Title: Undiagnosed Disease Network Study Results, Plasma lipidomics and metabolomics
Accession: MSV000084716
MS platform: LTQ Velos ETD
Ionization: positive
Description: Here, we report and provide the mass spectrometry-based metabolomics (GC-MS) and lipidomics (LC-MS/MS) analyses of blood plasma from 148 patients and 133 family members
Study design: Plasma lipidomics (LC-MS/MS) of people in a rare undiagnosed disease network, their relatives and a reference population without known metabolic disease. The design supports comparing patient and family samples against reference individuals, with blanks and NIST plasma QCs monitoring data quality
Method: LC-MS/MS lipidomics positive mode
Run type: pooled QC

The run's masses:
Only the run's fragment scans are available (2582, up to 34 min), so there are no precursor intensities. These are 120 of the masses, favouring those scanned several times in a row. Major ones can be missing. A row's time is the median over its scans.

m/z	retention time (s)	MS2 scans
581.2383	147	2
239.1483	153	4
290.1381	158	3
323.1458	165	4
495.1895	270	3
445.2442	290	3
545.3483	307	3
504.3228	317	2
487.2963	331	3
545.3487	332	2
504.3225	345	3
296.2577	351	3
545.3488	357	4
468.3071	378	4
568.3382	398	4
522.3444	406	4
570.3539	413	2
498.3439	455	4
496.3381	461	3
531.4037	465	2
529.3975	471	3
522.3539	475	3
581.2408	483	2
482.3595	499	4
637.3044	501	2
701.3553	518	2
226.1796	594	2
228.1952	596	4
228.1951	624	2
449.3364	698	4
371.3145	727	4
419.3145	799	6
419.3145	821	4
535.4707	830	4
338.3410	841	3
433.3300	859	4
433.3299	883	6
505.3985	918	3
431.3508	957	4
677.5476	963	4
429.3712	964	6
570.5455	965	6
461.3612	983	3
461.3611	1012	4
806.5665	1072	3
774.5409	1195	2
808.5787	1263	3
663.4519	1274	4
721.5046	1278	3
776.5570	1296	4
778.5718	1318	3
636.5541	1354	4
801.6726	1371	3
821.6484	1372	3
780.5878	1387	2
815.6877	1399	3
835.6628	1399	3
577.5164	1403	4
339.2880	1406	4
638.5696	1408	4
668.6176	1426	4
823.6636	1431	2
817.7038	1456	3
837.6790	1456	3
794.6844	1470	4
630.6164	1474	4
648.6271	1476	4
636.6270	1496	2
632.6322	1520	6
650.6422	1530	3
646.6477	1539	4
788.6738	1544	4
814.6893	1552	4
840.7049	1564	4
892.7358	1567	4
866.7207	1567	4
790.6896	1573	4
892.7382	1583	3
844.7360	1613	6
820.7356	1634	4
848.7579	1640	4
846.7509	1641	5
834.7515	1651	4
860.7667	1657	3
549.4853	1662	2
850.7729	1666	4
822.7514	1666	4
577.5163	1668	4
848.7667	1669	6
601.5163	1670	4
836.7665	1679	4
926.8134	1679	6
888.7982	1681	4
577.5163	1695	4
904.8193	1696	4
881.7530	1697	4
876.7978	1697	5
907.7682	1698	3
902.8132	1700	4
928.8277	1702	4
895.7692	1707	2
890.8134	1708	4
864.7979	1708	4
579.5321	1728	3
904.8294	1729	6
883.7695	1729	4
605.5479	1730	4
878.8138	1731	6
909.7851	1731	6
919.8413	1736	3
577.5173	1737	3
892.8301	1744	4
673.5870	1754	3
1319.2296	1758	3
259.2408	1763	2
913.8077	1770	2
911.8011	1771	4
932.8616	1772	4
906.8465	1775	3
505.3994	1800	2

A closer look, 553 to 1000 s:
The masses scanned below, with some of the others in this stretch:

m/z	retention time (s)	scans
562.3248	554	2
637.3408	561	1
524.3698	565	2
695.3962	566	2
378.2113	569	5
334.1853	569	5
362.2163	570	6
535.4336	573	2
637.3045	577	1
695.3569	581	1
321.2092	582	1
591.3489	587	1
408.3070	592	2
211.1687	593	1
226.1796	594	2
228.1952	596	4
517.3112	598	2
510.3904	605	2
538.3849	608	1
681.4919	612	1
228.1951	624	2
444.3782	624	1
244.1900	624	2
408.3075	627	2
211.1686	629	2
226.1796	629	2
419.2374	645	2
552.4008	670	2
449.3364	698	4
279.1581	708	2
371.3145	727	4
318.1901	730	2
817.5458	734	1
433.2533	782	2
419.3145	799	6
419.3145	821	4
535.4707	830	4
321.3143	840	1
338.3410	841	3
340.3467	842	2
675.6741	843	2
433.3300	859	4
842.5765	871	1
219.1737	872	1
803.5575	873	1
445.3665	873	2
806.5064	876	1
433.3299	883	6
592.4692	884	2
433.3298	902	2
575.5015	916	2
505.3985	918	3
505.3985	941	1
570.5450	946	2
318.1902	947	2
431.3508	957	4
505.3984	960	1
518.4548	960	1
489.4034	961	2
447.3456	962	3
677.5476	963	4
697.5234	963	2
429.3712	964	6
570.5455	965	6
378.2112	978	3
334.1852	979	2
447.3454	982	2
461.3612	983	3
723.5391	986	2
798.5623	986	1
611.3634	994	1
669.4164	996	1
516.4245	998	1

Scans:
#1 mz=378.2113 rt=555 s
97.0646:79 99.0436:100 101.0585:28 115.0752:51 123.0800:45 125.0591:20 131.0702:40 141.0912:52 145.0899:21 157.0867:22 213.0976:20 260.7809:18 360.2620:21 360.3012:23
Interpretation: Ion formula probably C17H32NO8+. This spectrum alone may not be enough to confirm it. Estimated probability 0.62.
Peak formulas, by exact mass:
  m/z 97.0646 C6H9O+
  m/z 99.0436 C5H7O2+
  m/z 101.0585 C5H9O2+
  m/z 115.0752 C6H11O2+
  m/z 123.0800 C8H11O+
  m/z 125.0591 C7H9O2+
  m/z 131.0702 C6H11O3+
  m/z 141.0912 C8H13O2+

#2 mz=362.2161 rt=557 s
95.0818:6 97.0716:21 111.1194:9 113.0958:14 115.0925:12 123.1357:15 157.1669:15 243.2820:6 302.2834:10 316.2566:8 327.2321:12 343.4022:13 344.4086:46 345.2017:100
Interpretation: Composition C17H32NO7+; not identified further. This scan alone may not settle the call.

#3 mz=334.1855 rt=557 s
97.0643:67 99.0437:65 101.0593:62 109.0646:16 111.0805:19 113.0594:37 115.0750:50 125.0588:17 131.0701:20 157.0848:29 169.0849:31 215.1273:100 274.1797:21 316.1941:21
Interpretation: Ion formula probably C15H28NO7+. This spectrum alone may not be enough to confirm it. Estimated probability 0.76.
Peak formulas, by exact mass:
  m/z 97.0643 C6H9O+
  m/z 99.0437 C5H7O2+
  m/z 101.0593 C5H9O2+
  m/z 109.0646 C7H9O+
  m/z 111.0805 C7H11O+
  m/z 113.0594 C6H9O2+
  m/z 115.0750 C6H11O2+
  m/z 125.0588 C7H9O2+
  m/z 131.0701 C6H11O3+
  m/z 157.0848 C8H13O3+
  m/z 169.0849 C9H13O3+
  m/z 215.1273 C11H19O4+

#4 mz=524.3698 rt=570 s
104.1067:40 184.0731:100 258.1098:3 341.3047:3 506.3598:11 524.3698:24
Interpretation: Fragments are those of a lysophosphatidylcholine. Mass fits LPC 18:0, C26H54NO7P, as [M+H]+.
Peak formulas, by exact mass:
  m/z 104.1067 C5H14NO+
  m/z 184.0731 C5H15NO4P+
  m/z 506.3598 C26H53NO6P+ (H2O lost)
  m/z 524.3698 C26H55NO7P+ (precursor)

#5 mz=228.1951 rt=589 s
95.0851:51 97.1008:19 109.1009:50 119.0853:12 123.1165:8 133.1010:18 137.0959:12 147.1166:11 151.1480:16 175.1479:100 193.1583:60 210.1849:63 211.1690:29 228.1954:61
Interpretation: Composition C13H26NO2+; not identified further. Estimated probability 1.00. Likely class: Fatty Acyls.
Peak formulas, by exact mass:
  m/z 95.0851 C7H11+
  m/z 97.1008 C7H13+
  m/z 109.1009 C8H13+
  m/z 119.0853 C9H11+
  m/z 123.1165 C9H15+
  m/z 133.1010 C10H13+
  m/z 147.1166 C11H15+
  m/z 151.1480 C11H19+ (C2H7NO2 lost)
  m/z 175.1479 C13H19+ (2 H2O + NH3 lost)
  m/z 193.1583 C13H21O+ (H2O + NH3 lost)
  m/z 210.1849 C13H24NO+ (H2O lost)
  m/z 211.1690 C13H23O2+ (NH3 lost)
  m/z 228.1954 C13H26NO2+ (precursor)

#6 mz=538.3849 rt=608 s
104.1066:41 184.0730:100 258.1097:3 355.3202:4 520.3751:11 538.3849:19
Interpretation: Lipid: LPC 19:0 (C27H56NO7P, [M+H]+).
Peak formulas, by exact mass:
  m/z 104.1066 C5H14NO+
  m/z 184.0730 C5H15NO4P+
  m/z 520.3751 C27H55NO6P+ (H2O lost)
  m/z 538.3849 C27H57NO7P+ (precursor)

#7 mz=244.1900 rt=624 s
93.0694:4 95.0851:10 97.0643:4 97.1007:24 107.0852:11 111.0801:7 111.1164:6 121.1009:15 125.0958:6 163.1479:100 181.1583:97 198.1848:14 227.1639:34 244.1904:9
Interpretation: Composition C13H26NO3+; not identified further. Estimated probability 1.00.
Peak formulas, by exact mass:
  m/z 93.0694 C7H9+
  m/z 95.0851 C7H11+
  m/z 97.1007 C7H13+
  m/z 107.0852 C8H11+
  m/z 111.0801 C7H11O+
  m/z 111.1164 C8H15+
  m/z 121.1009 C9H13+
  m/z 125.0958 C8H13O+
  m/z 163.1479 C12H19+
  m/z 181.1583 C12H21O+ (CH5NO2 lost)
  m/z 198.1848 C12H24NO+ (CH2O2 lost)
  m/z 227.1639 C13H23O3+ (NH3 lost)
  m/z 244.1904 C13H26NO3+ (precursor)

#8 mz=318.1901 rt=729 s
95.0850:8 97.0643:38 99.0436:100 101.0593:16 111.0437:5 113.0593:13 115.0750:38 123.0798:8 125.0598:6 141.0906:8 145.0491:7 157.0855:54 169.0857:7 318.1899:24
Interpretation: Composition C15H28NO6+; not identified further. Estimated probability 0.99.
Peak formulas, by exact mass:
  m/z 95.0850 C7H11+
  m/z 97.0643 C6H9O+
  m/z 99.0436 C5H7O2+
  m/z 101.0593 C5H9O2+
  m/z 111.0437 C6H7O2+
  m/z 113.0593 C6H9O2+
  m/z 115.0750 C6H11O2+
  m/z 123.0798 C8H11O+
  m/z 125.0598 C7H9O2+
  m/z 141.0906 C8H13O2+
  m/z 145.0491 C6H9O4+
  m/z 157.0855 C8H13O3+
  m/z 169.0857 C9H13O3+
  m/z 318.1899 C15H28NO6+ (precursor)

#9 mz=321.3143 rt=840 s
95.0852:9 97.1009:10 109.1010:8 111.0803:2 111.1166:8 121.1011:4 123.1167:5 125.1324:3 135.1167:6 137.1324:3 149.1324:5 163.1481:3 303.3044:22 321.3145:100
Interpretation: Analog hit: Lactobacillic acid | CCCCCCC1CC1CCCCCCCCCC(=O)O | [M+H-H2O]+ | delta +42.0470 | +C3H6. That gives C22H41O+.
Peak formulas, by exact mass:
  m/z 95.0852 C7H11+
  m/z 97.1009 C7H13+
  m/z 109.1010 C8H13+
  m/z 111.0803 C7H11O+
  m/z 111.1166 C8H15+
  m/z 121.1011 C9H13+
  m/z 123.1167 C9H15+
  m/z 125.1324 C9H17+
  m/z 135.1167 C10H15+
  m/z 137.1324 C10H17+
  m/z 149.1324 C11H17+
  m/z 163.1481 C12H19+
  m/z 303.3044 C22H39+ (H2O lost)
  m/z 321.3145 C22H41O+ (precursor)

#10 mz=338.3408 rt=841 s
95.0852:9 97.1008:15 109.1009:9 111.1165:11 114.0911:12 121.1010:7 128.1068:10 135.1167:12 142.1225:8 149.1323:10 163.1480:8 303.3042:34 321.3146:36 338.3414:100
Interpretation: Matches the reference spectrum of FA 22:1 amide: C22H43NO, ion [M+H]+. Class: fatty acid amide.
Peak formulas, by exact mass:
  m/z 97.1008 C7H13+
  m/z 109.1009 C8H13+
  m/z 111.1165 C8H15+
  m/z 114.0911 C6H12NO+
  m/z 121.1010 C9H13+
  m/z 128.1068 C7H14NO+
  m/z 135.1167 C10H15+
  m/z 142.1225 C8H16NO+
  m/z 149.1323 C11H17+
  m/z 163.1480 C12H19+
  m/z 303.3042 C22H39+ (H2O + NH3 lost)
  m/z 321.3146 C22H41O+ (NH3 lost)
  m/z 338.3414 C22H44NO+ (precursor)

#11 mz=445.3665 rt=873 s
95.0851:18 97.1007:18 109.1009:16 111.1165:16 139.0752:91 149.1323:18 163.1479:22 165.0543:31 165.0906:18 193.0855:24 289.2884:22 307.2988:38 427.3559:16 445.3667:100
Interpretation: Composition C29H49O3+; not identified further. Estimated probability 0.91.
Peak formulas, by exact mass:
  m/z 95.0851 C7H11+
  m/z 97.1007 C7H13+
  m/z 109.1009 C8H13+
  m/z 111.1165 C8H15+
  m/z 139.0752 C8H11O2+
  m/z 149.1323 C11H17+
  m/z 163.1479 C12H19+
  m/z 165.0543 C9H9O3+
  m/z 165.0906 C10H13O2+
  m/z 193.0855 C11H13O3+
  m/z 289.2884 C21H37+
  m/z 307.2988 C21H39O+
  m/z 427.3559 C29H47O2+ (H2O lost)
  m/z 445.3667 C29H49O3+ (precursor)

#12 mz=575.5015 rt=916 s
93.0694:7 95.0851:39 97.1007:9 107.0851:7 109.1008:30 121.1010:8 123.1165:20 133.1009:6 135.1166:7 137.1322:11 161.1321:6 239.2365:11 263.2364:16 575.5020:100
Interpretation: Composition C37H67O4+; not identified further. Estimated probability 0.99. Likely class: Glycerolipids.
Peak formulas, by exact mass:
  m/z 93.0694 C7H9+
  m/z 95.0851 C7H11+
  m/z 97.1007 C7H13+
  m/z 107.0851 C8H11+
  m/z 109.1008 C8H13+
  m/z 121.1010 C9H13+
  m/z 123.1165 C9H15+
  m/z 133.1009 C10H13+
  m/z 135.1166 C10H15+
  m/z 137.1322 C10H17+
  m/z 161.1321 C12H17+
  m/z 239.2365 C16H31O+
  m/z 263.2364 C18H31O+
  m/z 575.5020 C37H67O4+ (precursor)

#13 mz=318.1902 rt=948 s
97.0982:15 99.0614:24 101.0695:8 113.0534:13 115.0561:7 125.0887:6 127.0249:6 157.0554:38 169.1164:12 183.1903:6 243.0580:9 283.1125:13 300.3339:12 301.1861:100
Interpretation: Composition C15H28NO6+; not identified further. This scan alone may not settle the call. Much of the strong signal is not assigned to this ion.

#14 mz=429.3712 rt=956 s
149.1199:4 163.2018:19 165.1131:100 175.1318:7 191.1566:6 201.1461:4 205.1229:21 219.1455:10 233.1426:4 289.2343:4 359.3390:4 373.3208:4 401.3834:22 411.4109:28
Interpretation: Ion formula probably C29H49O2+. This scan alone may not settle the call. Much of the strong signal is not assigned to this ion.

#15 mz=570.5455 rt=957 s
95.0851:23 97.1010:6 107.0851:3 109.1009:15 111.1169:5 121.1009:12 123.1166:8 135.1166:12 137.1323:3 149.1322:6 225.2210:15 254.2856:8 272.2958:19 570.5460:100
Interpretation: Fragments with one fitting formula: 149.1322 C11H17+, 137.1323 C10H17+, 135.1166 C10H15+, 123.1166 C9H15+, 121.1009 C9H13+, 111.1169 C8H15+, 109.1009 C8H13+, 107.0851 C8H11+, 97.1010 C7H13+, 95.0851 C7H11+. Formula: undetermined. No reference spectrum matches.

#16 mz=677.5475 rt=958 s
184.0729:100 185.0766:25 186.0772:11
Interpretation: Ion formula probably C37H76N2O6P+. What was isolated is the M+2 isotope of that ion. Estimated probability 0.61.

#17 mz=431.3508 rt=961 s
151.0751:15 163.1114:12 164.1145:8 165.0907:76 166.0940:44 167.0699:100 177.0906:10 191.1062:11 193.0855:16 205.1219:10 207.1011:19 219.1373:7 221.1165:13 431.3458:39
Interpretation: Ion formula probably C28H47O3+. This scan alone may not settle the call. Estimated probability 0.70.
Candidates for C28H46O3 [M+H]+, with the chance of each:
  CC1=C(C)C2=C(CCC(C)(CCCC(C)CCCC(C)CCCC(C)C)O2)C(=O)C1=O (0.07)
  CC(=CCC1=C(O)C(C)=C(C)C(=O)C1=O)CCCC(C)CCCC(C)CCCC(C)C (0.04)
  Cc1c(O)cc2c(c1C)OC(C)(CCCC(C)CCCC(C)CCCC(C)C)CC2=O (0.03)
  not listed (0.86)
Peak formulas, by exact mass:
  m/z 151.0751 C9H11O2+
  m/z 163.1114 C11H15O+
  m/z 165.0907 C10H13O2+
  m/z 167.0699 C9H11O3+
  m/z 177.0906 C11H13O2+
  m/z 191.1062 C12H15O2+
  m/z 193.0855 C11H13O3+
  m/z 205.1219 C13H17O2+
  m/z 207.1011 C12H15O3+
  m/z 219.1373 C14H19O2+
  m/z 221.1165 C13H17O3+
  m/z 431.3458 C28H47O3+ (precursor)

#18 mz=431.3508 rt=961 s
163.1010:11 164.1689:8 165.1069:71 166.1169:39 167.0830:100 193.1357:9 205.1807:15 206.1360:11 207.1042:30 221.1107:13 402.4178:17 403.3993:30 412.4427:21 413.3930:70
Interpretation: Composition C28H47O3+; not identified further. This scan alone may not settle the call. Much of the strong signal is not assigned to this ion.

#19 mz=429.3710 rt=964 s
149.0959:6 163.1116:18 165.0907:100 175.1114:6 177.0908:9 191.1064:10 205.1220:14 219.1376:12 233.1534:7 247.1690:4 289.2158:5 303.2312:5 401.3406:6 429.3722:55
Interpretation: Composition C29H49O2+; not identified further. Estimated probability 0.99. Likely class: Prenol lipids.
Peak formulas, by exact mass:
  m/z 149.0959 C10H13O+
  m/z 163.1116 C11H15O+
  m/z 165.0907 C10H13O2+
  m/z 175.1114 C12H15O+
  m/z 177.0908 C11H13O2+
  m/z 191.1064 C12H15O2+
  m/z 205.1220 C13H17O2+
  m/z 219.1376 C14H19O2+
  m/z 233.1534 C15H21O2+
  m/z 247.1690 C16H23O2+
  m/z 289.2158 C19H29O2+
  m/z 303.2312 C20H31O2+
  m/z 401.3406 C27H45O2+ (C2H4 lost)
  m/z 429.3722 C29H49O2+ (precursor)

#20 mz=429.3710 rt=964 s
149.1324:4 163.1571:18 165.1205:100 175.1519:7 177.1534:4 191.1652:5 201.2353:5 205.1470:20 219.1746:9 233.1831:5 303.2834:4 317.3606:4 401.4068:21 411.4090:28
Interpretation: Ion formula probably C29H49O2+. This scan alone may not settle the call. Much of the strong signal is not assigned to this ion.

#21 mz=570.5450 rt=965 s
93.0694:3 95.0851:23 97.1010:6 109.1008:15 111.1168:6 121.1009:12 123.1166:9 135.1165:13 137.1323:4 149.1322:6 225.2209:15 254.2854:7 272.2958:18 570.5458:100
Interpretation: Fragments with one fitting formula: 149.1322 C11H17+, 137.1323 C10H17+, 135.1165 C10H15+, 123.1166 C9H15+, 121.1009 C9H13+, 111.1168 C8H15+, 109.1008 C8H13+, 97.1010 C7H13+, 95.0851 C7H11+, 93.0694 C7H9+. Formula: undetermined. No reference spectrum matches.

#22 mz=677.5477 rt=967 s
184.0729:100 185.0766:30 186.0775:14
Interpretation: Ion formula probably C37H76N2O6P+. What was isolated is the M+2 isotope of that ion. Estimated probability 0.61.

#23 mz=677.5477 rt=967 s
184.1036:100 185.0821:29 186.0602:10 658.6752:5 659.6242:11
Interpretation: Ion formula probably C37H76N2O6P+. What was isolated is the M+2 isotope of that ion.

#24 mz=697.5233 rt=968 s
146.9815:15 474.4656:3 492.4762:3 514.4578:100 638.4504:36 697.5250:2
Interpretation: [M+Na]+ of SM 32:1;O2, C37H75N2O6P. Estimated probability 0.97.
Peak formulas, by exact mass:
  m/z 146.9815 C2H5NaO4P+
  m/z 514.4578 C32H61NNaO2+
  m/z 638.4504 C34H66NNaO6P+ (C3H9N lost)
  m/z 697.5250 C37H75N2NaO6P+ (precursor)

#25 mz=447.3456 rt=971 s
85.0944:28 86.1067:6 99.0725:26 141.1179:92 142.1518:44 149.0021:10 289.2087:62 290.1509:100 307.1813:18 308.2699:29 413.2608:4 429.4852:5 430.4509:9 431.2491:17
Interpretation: Ion formula probably C28H47O4+. Much of the strong signal is not assigned to this ion.

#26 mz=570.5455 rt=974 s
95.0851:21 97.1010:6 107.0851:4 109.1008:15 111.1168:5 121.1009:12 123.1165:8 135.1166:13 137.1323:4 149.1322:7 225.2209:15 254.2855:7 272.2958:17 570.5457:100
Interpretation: Fragments with one fitting formula: 149.1322 C11H17+, 137.1323 C10H17+, 135.1166 C10H15+, 123.1165 C9H15+, 121.1009 C9H13+, 111.1168 C8H15+, 109.1008 C8H13+, 107.0851 C8H11+, 97.1010 C7H13+, 95.0851 C7H11+. Formula: undetermined. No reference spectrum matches.

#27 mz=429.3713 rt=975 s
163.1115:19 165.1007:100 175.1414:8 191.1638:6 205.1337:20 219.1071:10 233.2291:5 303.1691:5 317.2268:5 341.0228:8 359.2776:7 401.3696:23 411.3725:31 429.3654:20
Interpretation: Composition C29H49O2+; not identified further. This scan alone may not settle the call. Much of the strong signal is not assigned to this ion.

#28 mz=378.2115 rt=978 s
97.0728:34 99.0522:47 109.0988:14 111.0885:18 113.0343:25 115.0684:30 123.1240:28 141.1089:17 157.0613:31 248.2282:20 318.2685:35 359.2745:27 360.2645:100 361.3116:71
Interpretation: Ion formula probably C17H32NO8+. This scan alone may not settle the call.

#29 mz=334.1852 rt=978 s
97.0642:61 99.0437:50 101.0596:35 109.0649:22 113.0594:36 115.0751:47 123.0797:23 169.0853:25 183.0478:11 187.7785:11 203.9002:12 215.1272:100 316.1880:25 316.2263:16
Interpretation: Candidate ion formulas, none certain: C15H28NO7+ 0.75. Assuming C15H28NO7+: peaks explained: 215.1272 C11H19O4+, 169.0853 C9H13O3+, 123.0797 C8H11O+, 115.0751 C6H11O2+, 113.0594 C6H9O2+, 109.0649 C7H9O+, 101.0596 C5H9O2+, 99.0437 C5H7O2+, 97.0642 C6H9O+. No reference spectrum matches.

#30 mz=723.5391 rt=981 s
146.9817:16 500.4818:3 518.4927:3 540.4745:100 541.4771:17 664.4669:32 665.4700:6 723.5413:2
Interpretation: [M+Na]+ of SM 34:2;O2, C39H77N2O6P. Estimated probability 0.96.
Peak formulas, by exact mass:
  m/z 146.9817 C2H5NaO4P+
  m/z 664.4669 C36H68NNaO6P+ (C3H9N lost)
  m/z 723.5413 C39H77N2NaO6P+ (precursor)

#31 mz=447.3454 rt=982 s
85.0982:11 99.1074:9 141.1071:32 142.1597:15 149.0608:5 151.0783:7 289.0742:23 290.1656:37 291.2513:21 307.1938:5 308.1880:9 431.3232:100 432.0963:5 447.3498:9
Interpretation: Ion formula probably C28H47O4+. This scan alone may not settle the call. Much of the strong signal is not assigned to this ion.

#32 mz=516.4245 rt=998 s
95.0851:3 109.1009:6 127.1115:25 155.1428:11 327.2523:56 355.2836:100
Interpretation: Ion C29H58NO6+, likely [M+NH4]+ of C29H54O6; structure open. Estimated probability 0.99. Likely class: Glycerolipids.
Peak formulas, by exact mass:
  m/z 109.1009 C8H13+
  m/z 127.1115 C8H15O+
  m/z 155.1428 C10H19O+
  m/z 327.2523 C19H35O4+
  m/z 355.2836 C21H39O4+

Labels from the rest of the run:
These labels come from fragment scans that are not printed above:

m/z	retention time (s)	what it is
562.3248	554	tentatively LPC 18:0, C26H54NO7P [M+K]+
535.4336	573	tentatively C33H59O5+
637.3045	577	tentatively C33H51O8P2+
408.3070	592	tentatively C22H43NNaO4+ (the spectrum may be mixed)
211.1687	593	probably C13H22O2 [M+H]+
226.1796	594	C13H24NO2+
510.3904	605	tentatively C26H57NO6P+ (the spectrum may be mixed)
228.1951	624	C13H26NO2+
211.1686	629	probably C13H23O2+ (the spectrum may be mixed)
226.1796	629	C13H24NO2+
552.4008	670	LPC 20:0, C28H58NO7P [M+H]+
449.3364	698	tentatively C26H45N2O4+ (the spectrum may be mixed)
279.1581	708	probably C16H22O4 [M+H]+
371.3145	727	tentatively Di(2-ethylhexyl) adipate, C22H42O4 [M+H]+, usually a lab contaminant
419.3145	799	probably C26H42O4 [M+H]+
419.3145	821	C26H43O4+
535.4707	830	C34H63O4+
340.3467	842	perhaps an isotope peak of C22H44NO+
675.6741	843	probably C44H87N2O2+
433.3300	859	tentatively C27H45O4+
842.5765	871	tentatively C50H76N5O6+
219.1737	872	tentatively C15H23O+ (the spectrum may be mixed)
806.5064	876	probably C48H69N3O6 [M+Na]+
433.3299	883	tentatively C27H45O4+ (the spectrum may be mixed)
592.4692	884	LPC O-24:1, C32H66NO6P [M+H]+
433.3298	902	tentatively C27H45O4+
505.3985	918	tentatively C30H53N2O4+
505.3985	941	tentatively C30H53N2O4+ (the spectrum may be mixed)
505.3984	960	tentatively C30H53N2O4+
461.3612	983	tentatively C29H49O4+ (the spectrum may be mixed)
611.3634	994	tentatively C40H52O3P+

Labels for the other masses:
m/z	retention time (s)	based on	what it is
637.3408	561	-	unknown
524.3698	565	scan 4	LPC 18:0, C26H54NO7P [M+H]+
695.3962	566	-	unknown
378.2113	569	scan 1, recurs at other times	tentatively C17H32NO8+ (perhaps background, or a peak's tail)
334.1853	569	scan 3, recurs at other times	tentatively C15H28NO7+ (perhaps background, or a peak's tail)
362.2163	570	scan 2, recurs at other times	probably C17H32NO7+ (perhaps background, or a peak's tail)
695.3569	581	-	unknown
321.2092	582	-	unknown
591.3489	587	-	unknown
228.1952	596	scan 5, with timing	probably [M+NH4]+ of the molecule that gives 211.1687 (C13H22O2)
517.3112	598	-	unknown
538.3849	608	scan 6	LPC 19:0, C27H56NO7P [M+H]+
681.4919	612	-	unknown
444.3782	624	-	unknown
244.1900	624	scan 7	C13H26NO3+
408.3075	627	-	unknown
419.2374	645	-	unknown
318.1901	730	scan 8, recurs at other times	C15H28NO6+ (perhaps background, or a peak's tail)
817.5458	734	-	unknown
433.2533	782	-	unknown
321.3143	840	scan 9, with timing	probably [M+H-NH3]+ of the molecule that gives 338.3410 (putatively FA 22:1 amide), usually a lab contaminant
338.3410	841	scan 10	putatively FA 22:1 amide, C22H43NO [M+H]+, usually a lab contaminant
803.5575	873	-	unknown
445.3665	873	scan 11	C29H49O3+
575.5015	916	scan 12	C37H67O4+
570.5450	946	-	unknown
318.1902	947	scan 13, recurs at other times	probably C15H28NO6+ (the spectrum may be mixed) (perhaps background, or a peak's tail)
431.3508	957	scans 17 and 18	tentatively C28H47O3+
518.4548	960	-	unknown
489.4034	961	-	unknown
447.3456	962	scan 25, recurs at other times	tentatively C28H47O4+ (the spectrum may be mixed) (perhaps background, or a peak's tail)
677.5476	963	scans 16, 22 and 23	perhaps an isotope peak of C37H76N2O6P+
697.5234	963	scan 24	SM 32:1;O2, C37H75N2O6P [M+Na]+
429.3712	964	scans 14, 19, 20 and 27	tentatively C29H49O2+ (the spectrum may be mixed)
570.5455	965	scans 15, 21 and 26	unknown
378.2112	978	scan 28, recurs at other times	tentatively C17H32NO8+ (perhaps background, or a peak's tail)
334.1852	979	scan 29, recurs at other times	unknown (perhaps background, or a peak's tail)
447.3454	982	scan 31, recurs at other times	tentatively C28H47O4+ (the spectrum may be mixed) (perhaps background, or a peak's tail)
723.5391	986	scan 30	SM 34:2;O2, C39H77N2O6P [M+Na]+
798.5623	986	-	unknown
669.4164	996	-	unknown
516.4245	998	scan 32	probably C29H54O6 [M+NH4]+

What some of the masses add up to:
- At 593 s, 2 masses probably come from one molecule, C13H22O2: 211.1687 [M+H]+ and 228.1952 [M+NH4]+.
- At 841 s, 2 masses probably come from one molecule, putatively FA 22:1 amide (C22H43NO), usually a lab contaminant: 338.3410 [M+H]+ and 321.3143 [M+H-NH3]+.